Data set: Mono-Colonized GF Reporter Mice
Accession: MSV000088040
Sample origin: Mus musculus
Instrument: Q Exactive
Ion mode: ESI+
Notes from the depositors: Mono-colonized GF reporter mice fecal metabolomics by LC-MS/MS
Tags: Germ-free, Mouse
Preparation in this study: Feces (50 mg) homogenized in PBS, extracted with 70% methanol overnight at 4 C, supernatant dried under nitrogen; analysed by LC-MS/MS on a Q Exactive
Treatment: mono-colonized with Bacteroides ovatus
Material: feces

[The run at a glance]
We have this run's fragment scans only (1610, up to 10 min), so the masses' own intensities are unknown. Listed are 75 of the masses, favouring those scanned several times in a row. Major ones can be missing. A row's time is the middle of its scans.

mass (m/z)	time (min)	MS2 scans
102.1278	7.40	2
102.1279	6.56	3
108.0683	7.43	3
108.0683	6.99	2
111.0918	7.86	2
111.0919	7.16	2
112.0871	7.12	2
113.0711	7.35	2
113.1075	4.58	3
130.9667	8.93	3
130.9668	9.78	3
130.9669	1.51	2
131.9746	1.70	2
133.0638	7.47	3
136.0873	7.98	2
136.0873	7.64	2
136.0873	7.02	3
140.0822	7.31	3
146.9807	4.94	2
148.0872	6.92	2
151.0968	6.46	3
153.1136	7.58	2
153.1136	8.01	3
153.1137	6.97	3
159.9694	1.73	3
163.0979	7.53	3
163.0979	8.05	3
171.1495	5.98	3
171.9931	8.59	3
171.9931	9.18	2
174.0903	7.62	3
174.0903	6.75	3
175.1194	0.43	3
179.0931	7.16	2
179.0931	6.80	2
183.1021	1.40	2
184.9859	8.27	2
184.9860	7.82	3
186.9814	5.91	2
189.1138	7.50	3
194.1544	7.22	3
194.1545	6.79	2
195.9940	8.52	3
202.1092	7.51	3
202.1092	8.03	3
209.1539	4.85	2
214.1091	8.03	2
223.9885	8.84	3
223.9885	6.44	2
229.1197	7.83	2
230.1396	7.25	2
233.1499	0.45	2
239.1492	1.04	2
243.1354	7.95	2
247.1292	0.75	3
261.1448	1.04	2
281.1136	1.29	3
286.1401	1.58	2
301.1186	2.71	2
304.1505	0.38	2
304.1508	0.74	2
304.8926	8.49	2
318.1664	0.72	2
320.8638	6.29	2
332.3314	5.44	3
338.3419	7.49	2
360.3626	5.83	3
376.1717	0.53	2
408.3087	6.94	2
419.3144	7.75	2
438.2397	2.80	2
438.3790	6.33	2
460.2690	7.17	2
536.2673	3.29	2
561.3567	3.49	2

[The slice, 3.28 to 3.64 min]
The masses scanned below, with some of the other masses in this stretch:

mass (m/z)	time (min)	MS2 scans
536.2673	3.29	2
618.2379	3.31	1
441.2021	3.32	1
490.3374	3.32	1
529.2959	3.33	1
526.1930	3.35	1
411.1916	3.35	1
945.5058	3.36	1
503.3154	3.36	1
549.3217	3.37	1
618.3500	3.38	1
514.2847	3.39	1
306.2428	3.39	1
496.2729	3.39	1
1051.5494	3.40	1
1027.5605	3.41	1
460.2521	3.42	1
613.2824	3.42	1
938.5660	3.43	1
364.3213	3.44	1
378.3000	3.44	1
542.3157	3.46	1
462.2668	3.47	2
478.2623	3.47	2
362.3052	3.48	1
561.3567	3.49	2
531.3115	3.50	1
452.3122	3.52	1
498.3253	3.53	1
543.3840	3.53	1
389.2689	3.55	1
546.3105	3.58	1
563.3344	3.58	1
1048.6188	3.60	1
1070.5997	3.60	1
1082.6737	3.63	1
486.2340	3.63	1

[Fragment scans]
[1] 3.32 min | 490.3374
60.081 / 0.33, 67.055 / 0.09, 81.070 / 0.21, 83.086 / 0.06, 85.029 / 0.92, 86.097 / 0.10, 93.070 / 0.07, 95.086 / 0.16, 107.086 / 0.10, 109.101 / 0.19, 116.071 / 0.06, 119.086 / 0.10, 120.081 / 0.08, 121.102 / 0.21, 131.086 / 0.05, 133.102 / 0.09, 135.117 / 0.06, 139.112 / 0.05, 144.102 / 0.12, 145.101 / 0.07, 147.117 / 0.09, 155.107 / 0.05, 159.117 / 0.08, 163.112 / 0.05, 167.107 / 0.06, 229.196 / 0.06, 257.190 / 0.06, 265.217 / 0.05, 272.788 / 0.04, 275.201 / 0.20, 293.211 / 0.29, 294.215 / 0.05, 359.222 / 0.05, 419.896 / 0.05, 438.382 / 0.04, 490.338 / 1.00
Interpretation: A weak lead: CAR 18:1;O4, C25H47NO8, [M+H]+.
Assigned peaks:
490.338 precursor
359.222 C22H31O4+
265.217 C17H29O2+
257.190 C18H25O+
229.196 C17H25+
167.107 C10H15O2+
163.112 C11H15O+
159.117 C12H15+
155.107 C9H15O2+
147.117 C11H15+
145.101 C11H13+
144.102 C7H14NO2+
139.112 C9H15O+
135.117 C10H15+
133.102 C10H13+
131.086 C10H11+
121.102 C9H13+
120.081 C8H10N+
119.086 C9H11+
116.071 C5H10NO2+
109.101 C8H13+
107.086 C8H11+
95.086 C7H11+
93.070 C7H9+
86.097 C5H12N+
85.029 C4H5O2+
83.086 C6H11+
81.070 C6H9+
67.055 C5H7+
60.081 C3H10N+

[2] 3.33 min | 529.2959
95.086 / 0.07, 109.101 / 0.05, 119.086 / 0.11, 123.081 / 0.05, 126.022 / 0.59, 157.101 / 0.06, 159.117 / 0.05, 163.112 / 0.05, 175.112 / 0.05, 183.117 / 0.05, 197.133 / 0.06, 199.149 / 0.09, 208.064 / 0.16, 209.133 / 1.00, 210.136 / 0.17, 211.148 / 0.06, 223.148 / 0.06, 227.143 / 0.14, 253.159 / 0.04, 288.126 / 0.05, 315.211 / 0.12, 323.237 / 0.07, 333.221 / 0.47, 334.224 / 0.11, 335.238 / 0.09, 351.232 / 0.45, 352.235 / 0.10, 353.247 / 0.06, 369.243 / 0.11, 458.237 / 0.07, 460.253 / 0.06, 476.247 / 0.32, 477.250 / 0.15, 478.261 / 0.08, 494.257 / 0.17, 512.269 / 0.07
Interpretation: Likely formula C26H41NO7S ([M+NH4]+, ion C26H45N2O7S+). Likely class: Steroids and steroid derivatives.
Assigned peaks:
512.269 C26H42NO7S+ (NH3 lost)
494.257 C26H40NO6S+ (H2O + NH3 lost)
476.247 C26H38NO5S+ (2 H2O + NH3 lost)
458.237 C26H36NO4S+
288.126 C13H22NO4S+
227.143 C16H19O+
211.148 C16H19+
208.064 C7H14NO4S+
199.149 C15H19+
197.133 C15H17+
183.117 C14H15+
175.112 C12H15O+
163.112 C11H15O+
159.117 C12H15+
157.101 C12H13+
126.022 C2H8NO3S+
123.081 C8H11O+
119.086 C9H11+
109.101 C8H13+
95.086 C7H11+

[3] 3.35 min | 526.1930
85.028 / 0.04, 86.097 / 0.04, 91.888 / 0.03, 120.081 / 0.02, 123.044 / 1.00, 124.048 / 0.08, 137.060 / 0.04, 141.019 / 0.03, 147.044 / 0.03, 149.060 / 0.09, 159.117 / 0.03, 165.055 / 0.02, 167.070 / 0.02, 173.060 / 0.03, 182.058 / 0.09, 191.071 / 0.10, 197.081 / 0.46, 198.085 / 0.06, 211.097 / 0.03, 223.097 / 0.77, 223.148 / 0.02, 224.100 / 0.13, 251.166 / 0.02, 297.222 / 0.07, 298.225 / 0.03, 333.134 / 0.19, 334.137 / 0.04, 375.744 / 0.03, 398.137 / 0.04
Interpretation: Likely formula C24H28O12 ([M+NH4]+, ion C24H32NO12+). Likely class: Isoflavonoids.
Assigned peaks:
333.134 C18H21O6+ (C6H11NO6 lost)
297.222 C21H29O+
223.097 C12H15O4+
197.081 C10H13O4+
191.071 C11H11O3+
149.060 C9H9O2+
123.044 C7H7O2+

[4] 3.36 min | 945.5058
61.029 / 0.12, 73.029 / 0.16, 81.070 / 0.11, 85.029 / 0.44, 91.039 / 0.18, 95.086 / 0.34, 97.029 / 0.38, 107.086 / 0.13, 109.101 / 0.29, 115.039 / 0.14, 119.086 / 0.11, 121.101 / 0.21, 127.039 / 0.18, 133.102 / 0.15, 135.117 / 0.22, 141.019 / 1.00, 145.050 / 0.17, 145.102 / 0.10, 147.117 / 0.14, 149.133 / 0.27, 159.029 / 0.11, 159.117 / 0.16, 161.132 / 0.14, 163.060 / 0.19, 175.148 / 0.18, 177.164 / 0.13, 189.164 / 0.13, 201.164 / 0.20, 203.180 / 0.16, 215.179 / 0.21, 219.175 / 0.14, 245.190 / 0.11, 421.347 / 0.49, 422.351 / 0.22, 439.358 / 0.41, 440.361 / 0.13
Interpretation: Likely formula C47H76O19 ([M+H]+, ion C47H77O19+).
Assigned peaks:
439.358 C30H47O2+
421.347 C30H45O+
245.190 C17H25O+
219.175 C15H23O+
215.179 C16H23+
203.180 C15H23+
201.164 C15H21+
189.164 C14H21+
177.164 C13H21+
175.148 C13H19+
163.060 C6H11O5+
161.132 C12H17+
159.117 C12H15+
159.029 C6H7O5+
149.133 C11H17+
147.117 C11H15+
145.102 C11H13+
145.050 C6H9O4+
141.019 C6H5O4+
135.117 C10H15+
133.102 C10H13+
127.039 C6H7O3+
121.101 C9H13+
119.086 C9H11+
115.039 C5H7O3+
109.101 C8H13+
107.086 C8H11+
97.029 C5H5O2+
95.086 C7H11+
91.039 C3H7O3+
85.029 C4H5O2+
81.070 C6H9+
73.029 C3H5O2+
61.029 C2H5O2+
Possible structures for C47H76O19 [M+H]+ (probability):
Kudzusaponin SA2, CC1(C)CC2C3=CCC4C5(C)CCC(OC6OC(C(=O)O)C(O)C(O)C6OC6OC(CO)C(O)C(O)C6O)C(C)(CO)C5CCC4(C)C3(C)CCC2(C)C(OC2OCC(O)C(O)C2O)C1O (0.15)
other (0.85)

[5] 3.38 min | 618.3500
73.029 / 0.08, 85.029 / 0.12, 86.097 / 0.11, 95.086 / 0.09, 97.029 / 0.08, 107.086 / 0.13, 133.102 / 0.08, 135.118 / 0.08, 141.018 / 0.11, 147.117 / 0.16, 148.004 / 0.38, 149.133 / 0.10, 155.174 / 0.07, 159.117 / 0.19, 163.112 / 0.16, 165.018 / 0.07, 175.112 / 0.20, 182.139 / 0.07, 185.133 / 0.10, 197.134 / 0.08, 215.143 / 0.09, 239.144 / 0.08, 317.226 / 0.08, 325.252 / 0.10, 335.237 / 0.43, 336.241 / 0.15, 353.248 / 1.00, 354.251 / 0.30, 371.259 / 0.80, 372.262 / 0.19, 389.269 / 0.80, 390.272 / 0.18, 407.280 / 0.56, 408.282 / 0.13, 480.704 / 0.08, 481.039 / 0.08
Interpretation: Ion formula probably C30H52NO12+.
Assigned peaks:
407.280 C24H39O5+
389.269 C24H37O4+
335.237 C24H31O+
325.252 C23H33O+
317.226 C24H29+
239.144 C17H19O+
215.143 C15H19O+
197.134 C15H17+
185.133 C14H17+
175.112 C12H15O+
165.018 C8H5O4+
163.112 C11H15O+
159.117 C12H15+
149.133 C11H17+
147.117 C11H15+
141.018 C6H5O4+
135.118 C10H15+
133.102 C10H13+
107.086 C8H11+
97.029 C5H5O2+
95.086 C7H11+
85.029 C4H5O2+
73.029 C3H5O2+

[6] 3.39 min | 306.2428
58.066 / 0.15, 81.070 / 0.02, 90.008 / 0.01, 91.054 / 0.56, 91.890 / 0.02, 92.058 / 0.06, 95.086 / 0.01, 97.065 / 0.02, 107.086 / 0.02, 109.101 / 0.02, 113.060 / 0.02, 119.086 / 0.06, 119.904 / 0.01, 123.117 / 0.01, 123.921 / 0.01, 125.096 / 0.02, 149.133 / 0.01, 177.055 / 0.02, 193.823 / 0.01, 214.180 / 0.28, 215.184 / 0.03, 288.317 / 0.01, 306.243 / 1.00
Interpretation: Likely formula C19H32NO2 ([M]+, ion C19H32NO2+).
Assigned peaks:
306.243 precursor
214.180 C12H24NO2+ (C7H8 lost)
119.086 C9H11+ (C10H21NO2 lost)
109.101 C8H13+ (C11H19NO2 lost)
97.065 C6H9O+
91.054 C7H7+
58.066 C3H8N+
Possible structures for C19H32NO2 [M]+ (probability):
C[N+](C)(CCCCCCCCCC(=O)O)Cc1ccccc1 (in silico) (0.21)
other (0.79)

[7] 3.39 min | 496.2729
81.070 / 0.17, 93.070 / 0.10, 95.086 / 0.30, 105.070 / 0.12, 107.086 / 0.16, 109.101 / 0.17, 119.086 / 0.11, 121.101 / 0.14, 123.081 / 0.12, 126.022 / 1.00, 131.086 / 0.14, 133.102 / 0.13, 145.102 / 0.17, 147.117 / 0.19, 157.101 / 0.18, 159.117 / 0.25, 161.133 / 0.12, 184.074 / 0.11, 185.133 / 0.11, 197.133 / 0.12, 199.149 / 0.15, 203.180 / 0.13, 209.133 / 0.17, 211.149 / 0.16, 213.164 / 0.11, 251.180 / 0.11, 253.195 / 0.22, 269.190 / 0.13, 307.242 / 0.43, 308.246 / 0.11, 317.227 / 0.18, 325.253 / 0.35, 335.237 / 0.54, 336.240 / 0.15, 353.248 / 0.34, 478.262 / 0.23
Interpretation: Ion formula C26H42NO6S+; adduct and structure open. Likely class: Steroids and steroid derivatives.
Assigned peaks:
478.262 C26H40NO5S+ (H2O lost)
353.248 C24H33O2+
335.237 C24H31O+
325.253 C23H33O+ (C3H9NO5S lost)
317.227 C24H29+
307.242 C23H31+
269.190 C19H25O+
253.195 C19H25+
251.180 C19H23+
213.164 C16H21+
211.149 C16H19+
209.133 C16H17+
203.180 C15H23+
199.149 C15H19+
197.133 C15H17+
185.133 C14H17+
161.133 C12H17+
159.117 C12H15+
157.101 C12H13+
147.117 C11H15+
145.102 C11H13+
133.102 C10H13+
131.086 C10H11+
126.022 C2H8NO3S+
123.081 C8H11O+
121.101 C9H13+
119.086 C9H11+
109.101 C8H13+
107.086 C8H11+
105.070 C8H9+
95.086 C7H11+
93.070 C7H9+
81.070 C6H9+

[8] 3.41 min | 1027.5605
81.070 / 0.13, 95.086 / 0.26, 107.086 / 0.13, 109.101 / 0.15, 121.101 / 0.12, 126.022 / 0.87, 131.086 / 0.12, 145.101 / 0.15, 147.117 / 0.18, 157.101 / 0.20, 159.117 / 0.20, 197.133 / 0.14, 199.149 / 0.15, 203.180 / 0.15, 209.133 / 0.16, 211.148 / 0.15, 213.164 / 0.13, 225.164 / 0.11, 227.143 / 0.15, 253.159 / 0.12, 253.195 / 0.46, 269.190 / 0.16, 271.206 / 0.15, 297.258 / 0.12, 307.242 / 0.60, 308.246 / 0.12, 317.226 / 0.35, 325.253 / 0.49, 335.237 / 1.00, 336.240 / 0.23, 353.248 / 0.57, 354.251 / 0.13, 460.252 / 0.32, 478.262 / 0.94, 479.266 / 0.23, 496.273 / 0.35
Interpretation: Ion formula C52H87N2O14S2+; adduct and structure open. Another ion of the same compound would help confirm this.
Assigned peaks:
460.252 C26H38NO4S+
325.253 C23H33O+
297.258 C22H33+
271.206 C19H27O+
269.190 C19H25O+
253.195 C19H25+
227.143 C16H19O+
225.164 C17H21+
213.164 C16H21+
211.148 C16H19+
203.180 C15H23+
199.149 C15H19+
197.133 C15H17+
159.117 C12H15+
157.101 C12H13+
147.117 C11H15+
145.101 C11H13+
131.086 C10H11+
126.022 C2H8NO3S+
121.101 C9H13+
109.101 C8H13+
107.086 C8H11+
95.086 C7H11+
81.070 C6H9+

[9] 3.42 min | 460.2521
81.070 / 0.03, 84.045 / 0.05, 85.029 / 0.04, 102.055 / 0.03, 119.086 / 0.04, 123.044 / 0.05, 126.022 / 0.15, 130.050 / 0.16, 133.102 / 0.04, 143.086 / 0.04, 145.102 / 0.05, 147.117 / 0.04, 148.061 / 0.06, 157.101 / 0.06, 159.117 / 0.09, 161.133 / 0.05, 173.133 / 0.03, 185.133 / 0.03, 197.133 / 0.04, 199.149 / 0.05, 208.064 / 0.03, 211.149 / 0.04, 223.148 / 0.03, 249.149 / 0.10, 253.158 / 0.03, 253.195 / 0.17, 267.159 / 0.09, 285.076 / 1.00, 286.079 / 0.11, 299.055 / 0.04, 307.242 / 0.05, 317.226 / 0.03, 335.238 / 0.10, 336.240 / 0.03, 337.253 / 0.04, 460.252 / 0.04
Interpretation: Ion formula probably C26H38NO4S+. Another ion of the same compound would help confirm this. Much of the strong signal is not assigned to this ion.

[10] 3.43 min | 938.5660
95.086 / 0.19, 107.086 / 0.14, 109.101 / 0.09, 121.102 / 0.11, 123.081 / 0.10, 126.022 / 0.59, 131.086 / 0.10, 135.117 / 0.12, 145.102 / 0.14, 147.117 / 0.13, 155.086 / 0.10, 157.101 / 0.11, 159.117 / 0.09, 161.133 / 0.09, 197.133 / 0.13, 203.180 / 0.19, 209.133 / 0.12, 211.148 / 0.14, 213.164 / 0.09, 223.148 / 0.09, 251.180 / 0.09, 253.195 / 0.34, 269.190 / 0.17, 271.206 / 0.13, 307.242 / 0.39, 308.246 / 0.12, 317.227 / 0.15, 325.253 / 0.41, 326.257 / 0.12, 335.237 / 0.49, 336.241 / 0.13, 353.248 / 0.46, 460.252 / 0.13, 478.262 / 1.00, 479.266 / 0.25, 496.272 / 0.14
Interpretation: Fragments with one fitting formula: 161.133 C12H17+, 159.117 C12H15+, 157.101 C12H13+, 155.086 C12H11+, 147.117 C11H15+, 145.102 C11H13+, 135.117 C10H15+, 131.086 C10H11+, 123.081 C8H11O+, 121.102 C9H13+, 109.101 C8H13+, 107.086 C8H11+, 95.086 C7H11+.

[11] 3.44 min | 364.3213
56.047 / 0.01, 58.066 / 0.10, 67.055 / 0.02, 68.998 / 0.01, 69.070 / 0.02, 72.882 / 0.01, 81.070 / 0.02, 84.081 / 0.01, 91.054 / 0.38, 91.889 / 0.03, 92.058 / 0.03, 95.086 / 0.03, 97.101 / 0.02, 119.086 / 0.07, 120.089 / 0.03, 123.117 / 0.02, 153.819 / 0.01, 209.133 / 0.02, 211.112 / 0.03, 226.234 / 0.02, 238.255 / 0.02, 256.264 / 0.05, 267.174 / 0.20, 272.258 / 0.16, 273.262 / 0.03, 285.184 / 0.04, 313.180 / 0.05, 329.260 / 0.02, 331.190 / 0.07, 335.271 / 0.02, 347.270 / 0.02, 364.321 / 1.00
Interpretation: Ion formula C23H42NO2+; adduct and structure open.
Assigned peaks:
364.321 precursor
272.258 C16H34NO2+ (C7H8 lost)
256.264 C16H34NO+ (C7H8O lost)
123.117 C9H15+
119.086 C9H11+
97.101 C7H13+
95.086 C7H11+
91.054 C7H7+
81.070 C6H9+
69.070 C5H9+
67.055 C5H7+
58.066 C3H8N+
Possible structures for C23H42NO2 [M]+ (probability):
benzoxonium chloride, CCCCCCCCCCCC[N+](CCO)(CCO)Cc1ccccc1 (0.06)
C[N+](C)(CCCCCCCCCCCCC(O)CO)Cc1ccccc1 (in silico) (0.06)
other (0.88)

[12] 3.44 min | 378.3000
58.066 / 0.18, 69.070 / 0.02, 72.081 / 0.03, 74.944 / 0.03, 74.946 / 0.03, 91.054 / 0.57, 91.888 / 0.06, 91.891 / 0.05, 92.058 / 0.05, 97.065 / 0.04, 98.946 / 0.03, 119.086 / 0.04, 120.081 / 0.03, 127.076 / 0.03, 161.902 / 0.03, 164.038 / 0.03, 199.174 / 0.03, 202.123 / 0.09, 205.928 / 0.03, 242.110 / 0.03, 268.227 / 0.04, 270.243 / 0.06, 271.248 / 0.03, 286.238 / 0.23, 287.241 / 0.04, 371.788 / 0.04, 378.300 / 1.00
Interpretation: Ion formula C23H40NO3+; adduct and structure open.
Assigned peaks:
378.300 precursor
286.238 C16H32NO3+ (C7H8 lost)
270.243 C16H32NO2+ (C7H8O lost)
268.227 C16H30NO2+ (C7H10O lost)
202.123 C13H16NO+
127.076 C7H11O2+
120.081 C8H10N+
119.086 C9H11+
97.065 C6H9O+
91.054 C7H7+
72.081 C4H10N+
69.070 C5H9+
58.066 C3H8N+

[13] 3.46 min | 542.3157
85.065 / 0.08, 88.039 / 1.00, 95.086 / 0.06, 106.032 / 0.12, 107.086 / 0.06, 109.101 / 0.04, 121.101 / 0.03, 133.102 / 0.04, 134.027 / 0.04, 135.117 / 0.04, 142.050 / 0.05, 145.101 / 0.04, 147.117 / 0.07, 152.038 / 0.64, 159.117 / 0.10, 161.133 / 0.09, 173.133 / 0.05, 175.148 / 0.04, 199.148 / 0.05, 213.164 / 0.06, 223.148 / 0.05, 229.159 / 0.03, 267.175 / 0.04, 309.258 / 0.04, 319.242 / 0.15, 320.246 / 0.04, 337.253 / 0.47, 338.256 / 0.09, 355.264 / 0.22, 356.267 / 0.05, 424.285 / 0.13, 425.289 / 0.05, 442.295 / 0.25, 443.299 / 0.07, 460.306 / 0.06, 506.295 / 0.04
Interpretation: Likely formula C28H47NO7S ([M+H]+, ion C28H48NO7S+).
Assigned peaks:
460.306 C27H42NO5+
442.295 C27H40NO4+
424.285 C27H38NO3+
355.264 C24H35O2+
309.258 C23H33+
223.148 C17H19+
213.164 C16H21+
199.148 C15H19+
173.133 C13H17+
161.133 C12H17+
159.117 C12H15+
152.038 C4H10NO3S+
147.117 C11H15+
145.101 C11H13+
142.050 C6H8NO3+
109.101 C8H13+
107.086 C8H11+
106.032 C3H8NOS+
95.086 C7H11+
88.039 C3H6NO2+
85.065 C5H9O+

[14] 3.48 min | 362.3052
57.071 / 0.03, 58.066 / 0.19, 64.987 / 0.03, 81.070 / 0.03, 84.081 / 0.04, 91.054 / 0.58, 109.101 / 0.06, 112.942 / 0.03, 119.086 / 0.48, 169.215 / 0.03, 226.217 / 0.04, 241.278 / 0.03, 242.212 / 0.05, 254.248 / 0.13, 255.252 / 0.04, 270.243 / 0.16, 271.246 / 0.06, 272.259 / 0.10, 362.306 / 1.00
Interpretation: [M]+ of C23H40NO2; a weak lead is C[N+](C)(CCCCCCCCCCCCCC(=O)O)Cc1ccccc1 or something close to it.
Assigned peaks:
362.306 precursor
272.259 C16H34NO2+ (C7H6 lost)
270.243 C16H32NO2+ (C7H8 lost)
254.248 C16H32NO+ (C7H8O lost)
242.212 C14H28NO2+ (C9H12 lost)
226.217 C14H28NO+ (C9H12O lost)
119.086 C9H11+
109.101 C8H13+
91.054 C7H7+
84.081 C5H10N+
81.070 C6H9+
58.066 C3H8N+
57.071 C4H9+

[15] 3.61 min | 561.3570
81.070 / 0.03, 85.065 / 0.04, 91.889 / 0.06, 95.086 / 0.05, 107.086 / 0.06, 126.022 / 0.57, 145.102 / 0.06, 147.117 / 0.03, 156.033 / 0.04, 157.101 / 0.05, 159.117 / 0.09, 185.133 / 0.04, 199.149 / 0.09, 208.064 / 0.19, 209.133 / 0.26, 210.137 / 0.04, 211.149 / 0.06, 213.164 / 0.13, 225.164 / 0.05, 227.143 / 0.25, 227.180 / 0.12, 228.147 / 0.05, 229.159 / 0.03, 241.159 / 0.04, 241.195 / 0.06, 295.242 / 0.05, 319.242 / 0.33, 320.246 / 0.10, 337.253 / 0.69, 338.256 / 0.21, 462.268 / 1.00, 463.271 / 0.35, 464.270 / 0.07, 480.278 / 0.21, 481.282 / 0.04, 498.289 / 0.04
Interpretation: Likely formula C28H49NO7S ([M+NH4]+, ion C28H53N2O7S+).
Assigned peaks:
480.278 C26H42NO5S+
462.268 C26H40NO4S+
337.253 C16H37N2O3S+
319.242 C16H35N2O2S+
295.242 C22H31+
241.195 C18H25+
241.159 C17H21O+
227.180 C17H23+
227.143 C16H19O+
225.164 C17H21+
213.164 C16H21+
211.149 C16H19+
208.064 C7H14NO4S+
199.149 C15H19+
185.133 C14H17+
159.117 C12H15+
157.101 C12H13+
156.033 C3H10NO4S+
145.102 C11H13+
126.022 C2H8NO3S+
107.086 C8H11+
95.086 C7H11+

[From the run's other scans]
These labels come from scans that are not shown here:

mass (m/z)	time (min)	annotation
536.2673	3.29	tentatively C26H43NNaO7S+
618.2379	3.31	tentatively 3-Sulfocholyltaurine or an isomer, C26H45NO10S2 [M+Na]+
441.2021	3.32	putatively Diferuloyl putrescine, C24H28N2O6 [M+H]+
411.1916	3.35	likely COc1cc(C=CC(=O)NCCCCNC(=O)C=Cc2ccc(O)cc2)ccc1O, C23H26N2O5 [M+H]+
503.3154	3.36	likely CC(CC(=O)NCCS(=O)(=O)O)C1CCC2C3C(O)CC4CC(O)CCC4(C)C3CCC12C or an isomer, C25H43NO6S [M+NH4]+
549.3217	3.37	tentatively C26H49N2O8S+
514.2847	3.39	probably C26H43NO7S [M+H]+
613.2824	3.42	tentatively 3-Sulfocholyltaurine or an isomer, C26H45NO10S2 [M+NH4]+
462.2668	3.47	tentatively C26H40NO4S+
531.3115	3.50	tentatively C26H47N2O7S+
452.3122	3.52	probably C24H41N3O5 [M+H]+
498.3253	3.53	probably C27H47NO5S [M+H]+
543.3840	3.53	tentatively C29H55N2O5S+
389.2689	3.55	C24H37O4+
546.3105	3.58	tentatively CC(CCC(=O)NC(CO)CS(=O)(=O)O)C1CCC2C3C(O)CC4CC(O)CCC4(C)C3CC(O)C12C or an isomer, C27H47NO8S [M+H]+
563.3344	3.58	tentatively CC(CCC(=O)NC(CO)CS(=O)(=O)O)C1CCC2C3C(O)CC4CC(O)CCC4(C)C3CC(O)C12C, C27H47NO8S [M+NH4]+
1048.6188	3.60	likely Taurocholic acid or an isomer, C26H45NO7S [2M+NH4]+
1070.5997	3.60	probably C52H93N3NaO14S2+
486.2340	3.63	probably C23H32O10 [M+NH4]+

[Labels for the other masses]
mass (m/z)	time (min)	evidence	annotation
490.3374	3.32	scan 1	tentatively CAR 18:1;O4, C25H47NO8 [M+H]+
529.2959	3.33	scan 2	probably C26H41NO7S [M+NH4]+
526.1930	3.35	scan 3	probably C24H28O12 [M+NH4]+
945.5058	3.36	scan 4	probably C47H76O19 [M+H]+
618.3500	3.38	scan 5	tentatively C30H52NO12+
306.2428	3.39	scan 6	probably C19H32NO2 [M]+
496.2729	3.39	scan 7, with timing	probably [M+H-H2O]+ of the molecule that gives 514.2847 (C26H43NO7S)
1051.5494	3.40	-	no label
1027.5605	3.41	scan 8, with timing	probably [2M+H]+ of the molecule that gives 514.2847 (C26H43NO7S)
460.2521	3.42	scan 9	tentatively C26H38NO4S+ (the spectrum may be mixed)
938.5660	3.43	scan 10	no label
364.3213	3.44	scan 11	C23H42NO2+
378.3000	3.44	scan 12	C23H40NO3+
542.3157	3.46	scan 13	probably C28H47NO7S [M+H]+
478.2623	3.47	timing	probably [M+H-2H2O]+ of the molecule that gives 514.2847 (C26H43NO7S)
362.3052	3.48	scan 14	tentatively C[N+](C)(CCCCCCCCCCCCCC(=O)O)Cc1ccccc1 or an isomer, C23H40NO2 [M]+
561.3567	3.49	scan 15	probably C28H49NO7S [M+NH4]+
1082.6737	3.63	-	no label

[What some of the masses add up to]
- At 3.39 min, 4 masses probably come from one molecule, C26H43NO7S: 514.2847 [M+H]+, 496.2729 [M+H-H2O]+, 478.2623 [M+H-2H2O]+ and 1027.5605 [2M+H]+.